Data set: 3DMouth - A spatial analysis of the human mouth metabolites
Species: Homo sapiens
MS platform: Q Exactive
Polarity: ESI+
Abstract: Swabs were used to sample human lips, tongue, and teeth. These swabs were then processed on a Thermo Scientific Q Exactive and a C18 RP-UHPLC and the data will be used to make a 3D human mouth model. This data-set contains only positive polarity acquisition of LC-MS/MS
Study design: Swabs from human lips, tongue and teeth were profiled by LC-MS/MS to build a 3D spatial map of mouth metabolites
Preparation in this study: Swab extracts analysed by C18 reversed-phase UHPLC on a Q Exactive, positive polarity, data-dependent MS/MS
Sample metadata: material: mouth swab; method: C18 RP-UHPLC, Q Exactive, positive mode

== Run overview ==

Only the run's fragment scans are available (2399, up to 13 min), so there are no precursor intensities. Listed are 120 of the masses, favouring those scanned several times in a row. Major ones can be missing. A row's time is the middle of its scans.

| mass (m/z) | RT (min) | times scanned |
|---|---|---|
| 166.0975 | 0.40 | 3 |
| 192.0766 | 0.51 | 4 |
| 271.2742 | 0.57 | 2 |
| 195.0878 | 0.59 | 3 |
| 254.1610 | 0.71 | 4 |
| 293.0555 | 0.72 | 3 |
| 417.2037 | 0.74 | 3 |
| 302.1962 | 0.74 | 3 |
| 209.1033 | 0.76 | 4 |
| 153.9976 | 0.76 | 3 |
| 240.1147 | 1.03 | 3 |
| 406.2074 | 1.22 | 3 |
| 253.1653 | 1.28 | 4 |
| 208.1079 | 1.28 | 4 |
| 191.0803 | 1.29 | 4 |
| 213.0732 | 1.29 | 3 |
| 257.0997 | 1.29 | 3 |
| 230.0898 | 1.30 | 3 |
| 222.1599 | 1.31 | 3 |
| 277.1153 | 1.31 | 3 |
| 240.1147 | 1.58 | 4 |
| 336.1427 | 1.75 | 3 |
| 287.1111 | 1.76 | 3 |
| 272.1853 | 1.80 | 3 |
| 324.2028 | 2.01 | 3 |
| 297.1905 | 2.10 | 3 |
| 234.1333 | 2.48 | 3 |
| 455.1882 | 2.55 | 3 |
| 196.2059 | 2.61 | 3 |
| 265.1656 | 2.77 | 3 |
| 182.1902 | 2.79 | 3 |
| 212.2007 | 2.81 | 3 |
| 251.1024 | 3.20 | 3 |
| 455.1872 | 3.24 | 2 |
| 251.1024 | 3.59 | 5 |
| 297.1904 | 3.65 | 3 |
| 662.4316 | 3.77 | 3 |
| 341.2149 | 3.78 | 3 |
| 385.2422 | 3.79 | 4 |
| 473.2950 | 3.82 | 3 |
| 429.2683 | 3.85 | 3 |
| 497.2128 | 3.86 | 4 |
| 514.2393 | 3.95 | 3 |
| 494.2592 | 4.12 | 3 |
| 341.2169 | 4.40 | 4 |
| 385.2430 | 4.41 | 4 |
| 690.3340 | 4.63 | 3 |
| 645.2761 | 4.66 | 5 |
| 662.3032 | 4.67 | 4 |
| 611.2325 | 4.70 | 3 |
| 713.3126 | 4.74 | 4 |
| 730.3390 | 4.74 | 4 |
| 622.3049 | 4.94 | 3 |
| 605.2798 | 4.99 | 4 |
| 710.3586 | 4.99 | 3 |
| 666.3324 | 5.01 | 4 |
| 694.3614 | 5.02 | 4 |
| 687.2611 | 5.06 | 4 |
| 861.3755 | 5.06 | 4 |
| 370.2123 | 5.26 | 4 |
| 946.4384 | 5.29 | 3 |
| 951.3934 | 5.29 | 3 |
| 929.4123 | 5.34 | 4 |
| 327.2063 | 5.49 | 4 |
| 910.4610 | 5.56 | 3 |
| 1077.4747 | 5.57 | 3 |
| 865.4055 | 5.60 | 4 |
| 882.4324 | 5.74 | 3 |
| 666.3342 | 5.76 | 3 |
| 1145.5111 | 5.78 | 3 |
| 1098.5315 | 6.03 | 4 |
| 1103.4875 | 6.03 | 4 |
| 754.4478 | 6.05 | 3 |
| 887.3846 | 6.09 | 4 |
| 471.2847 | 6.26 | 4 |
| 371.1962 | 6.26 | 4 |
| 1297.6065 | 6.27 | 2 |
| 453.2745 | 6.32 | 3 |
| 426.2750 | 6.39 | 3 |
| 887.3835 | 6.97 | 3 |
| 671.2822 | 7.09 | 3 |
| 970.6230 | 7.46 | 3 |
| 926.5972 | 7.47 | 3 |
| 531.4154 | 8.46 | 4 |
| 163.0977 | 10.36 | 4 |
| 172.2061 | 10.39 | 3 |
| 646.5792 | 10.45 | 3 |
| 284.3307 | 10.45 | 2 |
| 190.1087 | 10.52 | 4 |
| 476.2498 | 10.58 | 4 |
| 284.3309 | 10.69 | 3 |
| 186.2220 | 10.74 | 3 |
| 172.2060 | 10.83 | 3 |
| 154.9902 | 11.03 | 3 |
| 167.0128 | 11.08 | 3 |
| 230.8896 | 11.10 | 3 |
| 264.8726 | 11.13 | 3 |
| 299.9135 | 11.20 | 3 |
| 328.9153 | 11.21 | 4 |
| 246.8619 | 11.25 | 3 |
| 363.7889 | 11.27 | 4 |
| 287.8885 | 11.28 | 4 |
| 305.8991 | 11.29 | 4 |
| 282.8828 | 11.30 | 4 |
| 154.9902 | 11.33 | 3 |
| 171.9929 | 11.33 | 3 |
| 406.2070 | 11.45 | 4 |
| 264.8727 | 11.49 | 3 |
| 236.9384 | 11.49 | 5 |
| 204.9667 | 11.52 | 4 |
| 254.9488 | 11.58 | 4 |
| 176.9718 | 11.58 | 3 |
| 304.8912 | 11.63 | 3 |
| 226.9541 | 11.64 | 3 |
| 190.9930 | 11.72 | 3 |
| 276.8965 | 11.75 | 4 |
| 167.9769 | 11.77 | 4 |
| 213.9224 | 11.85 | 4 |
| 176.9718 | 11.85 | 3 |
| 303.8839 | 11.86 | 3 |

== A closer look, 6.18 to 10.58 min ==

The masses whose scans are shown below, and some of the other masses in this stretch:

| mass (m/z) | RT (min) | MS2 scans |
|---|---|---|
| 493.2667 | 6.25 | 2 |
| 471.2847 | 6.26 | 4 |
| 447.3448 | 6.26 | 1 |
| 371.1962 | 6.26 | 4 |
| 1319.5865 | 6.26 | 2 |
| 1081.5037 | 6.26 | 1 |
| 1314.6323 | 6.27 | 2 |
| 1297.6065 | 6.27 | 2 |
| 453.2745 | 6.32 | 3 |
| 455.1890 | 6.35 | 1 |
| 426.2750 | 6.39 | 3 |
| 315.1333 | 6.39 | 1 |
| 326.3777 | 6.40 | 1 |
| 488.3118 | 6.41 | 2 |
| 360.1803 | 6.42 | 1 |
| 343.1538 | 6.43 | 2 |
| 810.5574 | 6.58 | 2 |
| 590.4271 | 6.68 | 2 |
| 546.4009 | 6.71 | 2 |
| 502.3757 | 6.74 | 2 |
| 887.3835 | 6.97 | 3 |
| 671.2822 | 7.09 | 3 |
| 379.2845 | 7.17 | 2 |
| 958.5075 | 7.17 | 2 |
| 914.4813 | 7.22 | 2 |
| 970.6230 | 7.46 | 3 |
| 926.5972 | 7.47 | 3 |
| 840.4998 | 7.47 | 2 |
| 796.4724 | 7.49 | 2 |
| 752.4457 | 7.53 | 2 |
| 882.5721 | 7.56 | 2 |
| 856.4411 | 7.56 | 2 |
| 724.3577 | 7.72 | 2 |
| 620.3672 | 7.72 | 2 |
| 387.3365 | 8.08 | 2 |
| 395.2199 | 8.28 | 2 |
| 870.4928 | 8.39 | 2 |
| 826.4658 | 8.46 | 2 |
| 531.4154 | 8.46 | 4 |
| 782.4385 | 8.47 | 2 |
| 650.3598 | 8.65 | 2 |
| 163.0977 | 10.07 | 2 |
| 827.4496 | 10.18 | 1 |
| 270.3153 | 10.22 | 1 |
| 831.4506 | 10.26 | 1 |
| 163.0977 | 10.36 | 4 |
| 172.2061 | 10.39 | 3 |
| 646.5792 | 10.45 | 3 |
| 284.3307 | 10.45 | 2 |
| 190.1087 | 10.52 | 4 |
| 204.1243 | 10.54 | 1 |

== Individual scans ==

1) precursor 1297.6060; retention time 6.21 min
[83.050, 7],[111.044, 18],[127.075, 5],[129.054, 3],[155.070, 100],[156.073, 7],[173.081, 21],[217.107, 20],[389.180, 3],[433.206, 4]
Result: Ion formula probably C60H97O30+.
Peaks:
- m/z 217.107 C10H17O5+
- m/z 173.081 C8H13O4+
- m/z 127.075 C7H11O2+
- m/z 111.044 C6H7O2+
- m/z 83.050 C5H7O+

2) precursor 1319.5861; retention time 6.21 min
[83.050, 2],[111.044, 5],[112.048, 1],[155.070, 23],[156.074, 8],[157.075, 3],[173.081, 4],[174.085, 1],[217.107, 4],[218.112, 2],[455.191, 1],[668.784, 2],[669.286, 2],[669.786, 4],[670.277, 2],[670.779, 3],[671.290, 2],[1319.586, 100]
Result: C60H96NaO30+; most likely C30H48O15 as [2M+Na]+. No structure assigned. Class: Carboxylic acids and derivatives. This ion alone may not settle the call.
Peaks:
- m/z 1319.586 precursor
- m/z 173.081 C8H13O4+
- m/z 111.044 C6H7O2+
- m/z 83.050 C5H7O+

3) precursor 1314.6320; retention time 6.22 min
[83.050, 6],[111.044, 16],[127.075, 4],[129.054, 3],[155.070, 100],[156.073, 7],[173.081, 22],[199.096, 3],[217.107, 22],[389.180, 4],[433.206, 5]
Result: Comes out with scan 2, and the two masses fit one molecule, C30H48O15, as [2M+Na]+ there and [2M+NH4]+ here. The ion is then C60H100NO30+.
Peaks:
- m/z 389.180 C18H29O9+
- m/z 217.107 C10H17O5+
- m/z 173.081 C8H13O4+
- m/z 127.075 C7H11O2+
- m/z 111.044 C6H7O2+
- m/z 83.050 C5H7O+

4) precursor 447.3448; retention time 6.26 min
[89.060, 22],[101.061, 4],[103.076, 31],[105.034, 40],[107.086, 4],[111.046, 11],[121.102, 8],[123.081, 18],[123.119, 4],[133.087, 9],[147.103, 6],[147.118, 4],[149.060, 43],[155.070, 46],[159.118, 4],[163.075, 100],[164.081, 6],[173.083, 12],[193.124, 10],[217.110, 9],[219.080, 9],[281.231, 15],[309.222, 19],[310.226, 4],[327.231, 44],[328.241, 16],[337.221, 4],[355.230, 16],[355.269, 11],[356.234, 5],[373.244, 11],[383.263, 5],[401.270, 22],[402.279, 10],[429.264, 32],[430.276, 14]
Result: Ion formula probably C28H47O4+. This scan alone may not settle the call.
Peaks:
- m/z 193.124 C12H17O2+
- m/z 163.075 C10H11O2+
- m/z 149.060 C9H9O2+
- m/z 147.103 C7H15O3+
- m/z 123.081 C8H11O+
- m/z 121.102 C9H13+
- m/z 111.046 C6H7O2+
- m/z 107.086 C8H11+
- m/z 105.034 C7H5O+
- m/z 103.076 C5H11O2+

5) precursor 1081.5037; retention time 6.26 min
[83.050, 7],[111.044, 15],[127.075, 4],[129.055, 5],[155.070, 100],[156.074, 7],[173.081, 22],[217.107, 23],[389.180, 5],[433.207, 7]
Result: Ion formula probably C50H81O25+.
Peaks:
- m/z 433.207 C20H33O10+
- m/z 389.180 C18H29O9+
- m/z 217.107 C10H17O5+
- m/z 173.081 C8H13O4+
- m/z 129.055 C6H9O3+
- m/z 127.075 C7H11O2+
- m/z 111.044 C6H7O2+
- m/z 83.050 C5H7O+

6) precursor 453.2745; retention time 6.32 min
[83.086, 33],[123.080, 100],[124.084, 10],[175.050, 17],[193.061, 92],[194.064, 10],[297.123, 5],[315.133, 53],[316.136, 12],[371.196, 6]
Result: Ion formula probably C27H37N2O4+.
Peaks:
- m/z 371.196 C21H27N2O4+
- m/z 315.133 C17H19N2O4+
- m/z 297.123 C17H17N2O3+
- m/z 193.061 C9H9N2O3+
- m/z 175.050 C9H7N2O2+
- m/z 123.080 C8H11O+
- m/z 83.086 C6H11+

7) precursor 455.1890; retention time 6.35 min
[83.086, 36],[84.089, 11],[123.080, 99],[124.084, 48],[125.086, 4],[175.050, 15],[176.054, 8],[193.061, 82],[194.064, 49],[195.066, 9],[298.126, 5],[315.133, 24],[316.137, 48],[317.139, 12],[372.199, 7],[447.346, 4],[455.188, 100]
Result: Composition C20H32NaO10+; not identified further. This ion alone may not settle the call.

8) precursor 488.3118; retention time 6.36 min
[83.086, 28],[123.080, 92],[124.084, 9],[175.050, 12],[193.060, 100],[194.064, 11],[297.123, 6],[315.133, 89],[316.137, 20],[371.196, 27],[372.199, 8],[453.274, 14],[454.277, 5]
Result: C27H42N3O5+; most likely C27H38N2O5 as [M+NH4]+. No structure assigned.
Peaks:
- m/z 453.274 C27H37N2O4+
- m/z 371.196 C21H27N2O4+
- m/z 315.133 C17H19N2O4+
- m/z 193.060 C9H9N2O3+
- m/z 175.050 C9H7N2O2+
- m/z 123.080 C8H11O+
- m/z 83.086 C6H11+

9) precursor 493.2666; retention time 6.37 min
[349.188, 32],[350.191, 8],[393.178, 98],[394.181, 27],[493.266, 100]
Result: C27H38N2NaO5+; most likely C27H38N2O5 as [M+Na]+. No structure assigned. This ion alone may not settle the call.
Peaks:
- m/z 493.266 precursor
- m/z 393.178 C21H26N2NaO4+

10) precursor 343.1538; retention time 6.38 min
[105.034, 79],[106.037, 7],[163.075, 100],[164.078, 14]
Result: Tentatively Di(propylene glycol) dibenzoate, CC(COCC(C)OC(=O)c1ccccc1)OC(=O)c1ccccc1 (C20H22O5, [M+H]+). Class: Benzene and substituted derivatives.
Ranked candidates for C20H22O5 [M+H]+:
- Di(propylene glycol) dibenzoate, CC(COCC(C)OC(=O)c1ccccc1)OC(=O)c1ccccc1, p=61%
- 2-(2-benzoyloxypropoxy)propyl benzoate, CC(COC(=O)c1ccccc1)OCC(C)OC(=O)c1ccccc1, p=11%
- 3-(3-benzoyloxypropoxy)propyl benzoate, O=C(OCCCOCCCOC(=O)c1ccccc1)c1ccccc1, p=10%
- 2-(1-benzoyloxypropan-2-yloxy)propyl benzoate, CC(COC(=O)c1ccccc1)OC(C)COC(=O)c1ccccc1, p=9%
- something else, p=9%
Peaks:
- m/z 163.075 C10H11O2+
- m/z 105.034 C7H5O+

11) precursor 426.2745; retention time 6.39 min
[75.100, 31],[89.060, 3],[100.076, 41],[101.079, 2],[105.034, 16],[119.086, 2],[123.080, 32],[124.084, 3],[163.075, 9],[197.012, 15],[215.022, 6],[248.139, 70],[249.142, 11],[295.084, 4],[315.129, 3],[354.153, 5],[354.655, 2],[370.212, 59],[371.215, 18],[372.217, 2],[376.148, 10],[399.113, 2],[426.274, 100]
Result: Ion formula probably C25H36N3O3+.
Peaks:
- m/z 426.274 precursor
- m/z 370.212 C21H28N3O3+
- m/z 248.139 C13H18N3O2+
- m/z 163.075 C10H11O2+
- m/z 123.080 C8H11O+
- m/z 105.034 C7H5O+
- m/z 100.076 C5H10NO+

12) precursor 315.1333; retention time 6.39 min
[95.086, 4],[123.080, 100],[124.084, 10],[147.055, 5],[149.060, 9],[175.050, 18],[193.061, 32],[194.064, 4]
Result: Ion formula probably C17H19N2O4+.
Peaks:
- m/z 193.061 C9H9N2O3+
- m/z 175.050 C9H7N2O2+
- m/z 149.060 C9H9O2+
- m/z 147.055 C8H7N2O+
- m/z 123.080 C8H11O+

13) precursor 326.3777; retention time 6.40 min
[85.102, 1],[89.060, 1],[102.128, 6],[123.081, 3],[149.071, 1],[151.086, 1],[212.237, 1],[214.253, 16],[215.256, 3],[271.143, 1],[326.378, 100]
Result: Ion formula probably C22H48N+.
Peaks:
- m/z 326.378 precursor
- m/z 214.253 C14H32N+
- m/z 102.128 C6H16N+

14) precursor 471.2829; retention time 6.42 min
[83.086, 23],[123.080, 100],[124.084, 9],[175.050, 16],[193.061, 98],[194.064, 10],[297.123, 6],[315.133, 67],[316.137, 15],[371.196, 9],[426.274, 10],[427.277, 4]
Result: Elutes with scan 9, and the two masses fit one molecule, C27H38N2O5, as [M+Na]+ there and [M+H]+ here. So this ion is probably C27H39N2O5+.
Peaks:
- m/z 371.196 C21H27N2O4+
- m/z 315.133 C17H19N2O4+
- m/z 297.123 C17H17N2O3+
- m/z 193.061 C9H9N2O3+
- m/z 175.050 C9H7N2O2+
- m/z 123.080 C8H11O+
- m/z 83.086 C6H11+

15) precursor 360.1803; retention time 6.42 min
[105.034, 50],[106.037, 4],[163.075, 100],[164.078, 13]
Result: Comes out with scan 10, and together they fit one molecule, C20H22O5, as [M+H]+ there and [M+NH4]+ here. Tentatively Di(propylene glycol) dibenzoate, CC(COCC(C)OC(=O)c1ccccc1)OC(=O)c1ccccc1 (C20H22O5, [M+NH4]+). Class: Benzene and substituted derivatives.
Ranked candidates for C20H22O5 [M+NH4]+:
- Di(propylene glycol) dibenzoate, CC(COCC(C)OC(=O)c1ccccc1)OC(=O)c1ccccc1, p=63%
- 2-(2-benzoyloxypropoxy)propyl benzoate, CC(COC(=O)c1ccccc1)OCC(C)OC(=O)c1ccccc1, p=14%
- 2-(1-benzoyloxypropan-2-yloxy)propyl benzoate, CC(COC(=O)c1ccccc1)OC(C)COC(=O)c1ccccc1, p=6%
- 3-(3-benzoyloxypropoxy)propyl benzoate, O=C(OCCCOCCCOC(=O)c1ccccc1)c1ccccc1, p=4%
- something else, p=13%
Peaks:
- m/z 163.075 C10H11O2+
- m/z 105.034 C7H5O+

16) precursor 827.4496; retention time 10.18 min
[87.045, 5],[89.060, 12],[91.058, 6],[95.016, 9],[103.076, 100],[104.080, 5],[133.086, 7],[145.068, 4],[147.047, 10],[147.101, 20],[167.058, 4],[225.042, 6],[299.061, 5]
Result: By mass alone: 89.060 C4H9O2+, 87.045 C4H7O2+.

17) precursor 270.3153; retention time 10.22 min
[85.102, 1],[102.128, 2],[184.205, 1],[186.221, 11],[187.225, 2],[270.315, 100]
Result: Composition C18H40N+; not identified further. Class: Organonitrogen compounds.
Peaks:
- m/z 270.315 precursor
- m/z 186.221 C12H28N+
- m/z 184.205 C12H26N+
- m/z 102.128 C6H16N+
- m/z 85.102 C6H13+

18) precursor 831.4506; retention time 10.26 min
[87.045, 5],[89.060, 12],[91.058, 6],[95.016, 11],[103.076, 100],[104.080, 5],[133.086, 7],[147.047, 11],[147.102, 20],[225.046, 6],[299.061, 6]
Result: By mass alone: 89.060 C4H9O2+, 87.045 C4H7O2+.

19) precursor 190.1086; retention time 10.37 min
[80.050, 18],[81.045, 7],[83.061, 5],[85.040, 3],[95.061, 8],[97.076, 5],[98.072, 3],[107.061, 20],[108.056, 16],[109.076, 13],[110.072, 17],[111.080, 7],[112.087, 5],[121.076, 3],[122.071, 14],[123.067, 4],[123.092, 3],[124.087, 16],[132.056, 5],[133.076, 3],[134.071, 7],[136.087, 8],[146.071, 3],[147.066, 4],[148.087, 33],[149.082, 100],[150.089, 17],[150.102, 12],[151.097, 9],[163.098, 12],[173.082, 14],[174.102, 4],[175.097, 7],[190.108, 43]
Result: Composition C9H12N5+; not identified further.
Peaks:
- m/z 190.108 precursor
- m/z 173.082 C9H9N4+
- m/z 163.098 C8H11N4+
- m/z 151.097 C7H11N4+
- m/z 150.102 C8H12N3+
- m/z 149.082 C7H9N4+
- m/z 148.087 C8H10N3+
- m/z 147.066 C7H7N4+
- m/z 136.087 C7H10N3+
- m/z 134.071 C7H8N3+
- m/z 132.056 C7H6N3+
- m/z 124.087 C6H10N3+
- m/z 122.071 C6H8N3+
- m/z 112.087 C5H10N3+
- m/z 110.072 C5H8N3+
- m/z 109.076 C6H9N2+
- m/z 108.056 C5H6N3+
- m/z 107.061 C6H7N2+
- m/z 97.076 C5H9N2+
- m/z 95.061 C5H7N2+
- m/z 83.061 C4H7N2+
- m/z 81.045 C4H5N2+
- m/z 80.050 C5H6N+

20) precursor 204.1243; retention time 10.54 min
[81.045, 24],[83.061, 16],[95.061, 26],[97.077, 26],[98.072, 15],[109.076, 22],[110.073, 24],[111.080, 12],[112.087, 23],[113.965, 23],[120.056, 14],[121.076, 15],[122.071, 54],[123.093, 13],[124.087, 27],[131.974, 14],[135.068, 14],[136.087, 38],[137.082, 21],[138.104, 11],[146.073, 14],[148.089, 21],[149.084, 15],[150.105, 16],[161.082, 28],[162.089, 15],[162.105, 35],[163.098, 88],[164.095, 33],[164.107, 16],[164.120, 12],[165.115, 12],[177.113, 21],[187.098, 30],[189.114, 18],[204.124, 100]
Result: Composition C10H14N5+; not identified further.
Peaks:
- m/z 204.124 precursor
- m/z 187.098 C10H11N4+
- m/z 165.115 C8H13N4+
- m/z 163.098 C8H11N4+
- m/z 161.082 C8H9N4+
- m/z 149.084 C7H9N4+
- m/z 148.089 C8H10N3+
- m/z 146.073 C8H8N3+
- m/z 138.104 C7H12N3+
- m/z 137.082 C6H9N4+
- m/z 136.087 C7H10N3+
- m/z 135.068 C6H7N4+
- m/z 124.087 C6H10N3+
- m/z 123.093 C7H11N2+
- m/z 122.071 C6H8N3+
- m/z 121.076 C7H9N2+
- m/z 120.056 C6H6N3+
- m/z 112.087 C5H10N3+
- m/z 110.073 C5H8N3+
- m/z 109.076 C6H9N2+
- m/z 98.072 C4H8N3+
- m/z 97.077 C5H9N2+
- m/z 95.061 C5H7N2+
- m/z 83.061 C4H7N2+
- m/z 81.045 C4H5N2+

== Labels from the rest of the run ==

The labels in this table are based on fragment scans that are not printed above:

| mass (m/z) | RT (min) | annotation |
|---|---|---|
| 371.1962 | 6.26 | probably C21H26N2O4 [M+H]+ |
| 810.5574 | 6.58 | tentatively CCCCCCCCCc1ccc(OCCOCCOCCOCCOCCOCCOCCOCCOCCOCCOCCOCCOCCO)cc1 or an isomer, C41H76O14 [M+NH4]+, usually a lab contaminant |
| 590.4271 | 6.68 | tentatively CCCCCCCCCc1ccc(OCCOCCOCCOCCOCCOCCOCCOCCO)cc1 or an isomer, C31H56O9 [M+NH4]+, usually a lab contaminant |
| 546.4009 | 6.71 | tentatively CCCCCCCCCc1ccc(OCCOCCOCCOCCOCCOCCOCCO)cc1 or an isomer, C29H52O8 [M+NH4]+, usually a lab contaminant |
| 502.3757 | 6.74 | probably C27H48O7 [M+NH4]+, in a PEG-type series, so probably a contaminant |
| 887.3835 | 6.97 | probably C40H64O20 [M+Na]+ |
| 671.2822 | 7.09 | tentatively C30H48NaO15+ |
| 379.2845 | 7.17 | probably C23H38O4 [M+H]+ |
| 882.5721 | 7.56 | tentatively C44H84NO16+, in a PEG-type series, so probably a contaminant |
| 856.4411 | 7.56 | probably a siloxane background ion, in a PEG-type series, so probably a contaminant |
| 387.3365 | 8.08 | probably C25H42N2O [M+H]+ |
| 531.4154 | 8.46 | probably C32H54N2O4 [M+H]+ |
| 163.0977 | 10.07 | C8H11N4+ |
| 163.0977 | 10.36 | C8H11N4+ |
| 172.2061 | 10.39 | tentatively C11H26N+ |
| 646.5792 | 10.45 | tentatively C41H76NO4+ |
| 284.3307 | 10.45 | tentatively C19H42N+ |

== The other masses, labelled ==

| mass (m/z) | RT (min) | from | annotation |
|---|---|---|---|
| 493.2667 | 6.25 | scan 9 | probably C27H38N2O5 [M+Na]+ |
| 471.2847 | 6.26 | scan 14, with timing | probably [M+H]+ of the molecule that gives 493.2667 (C27H38N2O5) |
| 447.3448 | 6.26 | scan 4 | tentatively C28H47O4+ |
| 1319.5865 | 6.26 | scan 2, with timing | probably [2M+Na]+ of the molecule that gives 1314.6323 (C30H48O15) |
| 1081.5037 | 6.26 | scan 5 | tentatively C50H81O25+ |
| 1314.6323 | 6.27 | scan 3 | probably C30H48O15 [2M+NH4]+ |
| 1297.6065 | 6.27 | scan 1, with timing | probably [2M+H]+ of the molecule that gives 1314.6323 (C30H48O15) |
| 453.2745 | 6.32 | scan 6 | tentatively C27H37N2O4+ |
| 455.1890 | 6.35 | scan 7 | probably C20H32NaO10+ |
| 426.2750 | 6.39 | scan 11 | tentatively C25H36N3O3+ |
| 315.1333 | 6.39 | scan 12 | tentatively C17H19N2O4+ |
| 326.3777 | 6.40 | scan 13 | tentatively C22H48N+ |
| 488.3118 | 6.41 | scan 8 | probably C27H38N2O5 [M+NH4]+ |
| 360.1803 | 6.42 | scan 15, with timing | probably [M+NH4]+ of the molecule that gives 343.1538 (tentatively Di(propylene glycol) dibenzoate), usually a lab contaminant |
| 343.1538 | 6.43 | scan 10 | tentatively Di(propylene glycol) dibenzoate, C20H22O5 [M+H]+, usually a lab contaminant |
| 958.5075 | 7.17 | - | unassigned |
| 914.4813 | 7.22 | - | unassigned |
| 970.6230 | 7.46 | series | likely an ethoxylated polymer, one of a series 44.026 Da apart in neutral mass |
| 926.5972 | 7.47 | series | likely an ethoxylated polymer, one of a series 44.026 Da apart in neutral mass |
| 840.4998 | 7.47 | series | likely an ethoxylated polymer, one of a series 44.026 Da apart in neutral mass |
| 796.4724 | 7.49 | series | likely an ethoxylated polymer, one of a series 44.026 Da apart in neutral mass |
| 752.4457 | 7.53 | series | likely an ethoxylated polymer, one of a series 44.026 Da apart in neutral mass |
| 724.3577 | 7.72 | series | likely an ethoxylated polymer, one of a series 44.026 Da apart in neutral mass |
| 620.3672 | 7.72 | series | likely an ethoxylated polymer, one of a series 44.026 Da apart in neutral mass |
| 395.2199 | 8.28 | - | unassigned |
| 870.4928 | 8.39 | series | likely an ethoxylated polymer, one of a series 44.026 Da apart in neutral mass |
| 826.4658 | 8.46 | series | likely an ethoxylated polymer, one of a series 44.026 Da apart in neutral mass |
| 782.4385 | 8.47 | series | likely an ethoxylated polymer, one of a series 44.026 Da apart in neutral mass |
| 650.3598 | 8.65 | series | likely an ethoxylated polymer, one of a series 44.026 Da apart in neutral mass |
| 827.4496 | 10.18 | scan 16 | unassigned |
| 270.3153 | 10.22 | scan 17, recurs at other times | C18H40N+ (perhaps background, or a peak's tail) |
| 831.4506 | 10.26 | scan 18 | unassigned |
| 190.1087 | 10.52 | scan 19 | C9H12N5+ |
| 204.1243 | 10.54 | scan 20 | C10H14N5+ |

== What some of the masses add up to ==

- At 6.25 min, 2 masses probably come from one molecule, C27H38N2O5: 493.2667 [M+Na]+ and 471.2847 [M+H]+.
- At 6.27 min, 3 masses probably come from one molecule, C30H48O15: 1314.6323 [2M+NH4]+, 1297.6065 [2M+H]+ and 1319.5865 [2M+Na]+.
- At 6.43 min, 2 masses probably come from one molecule, tentatively Di(propylene glycol) dibenzoate (C20H22O5), usually a lab contaminant: 343.1538 [M+H]+ and 360.1803 [M+NH4]+.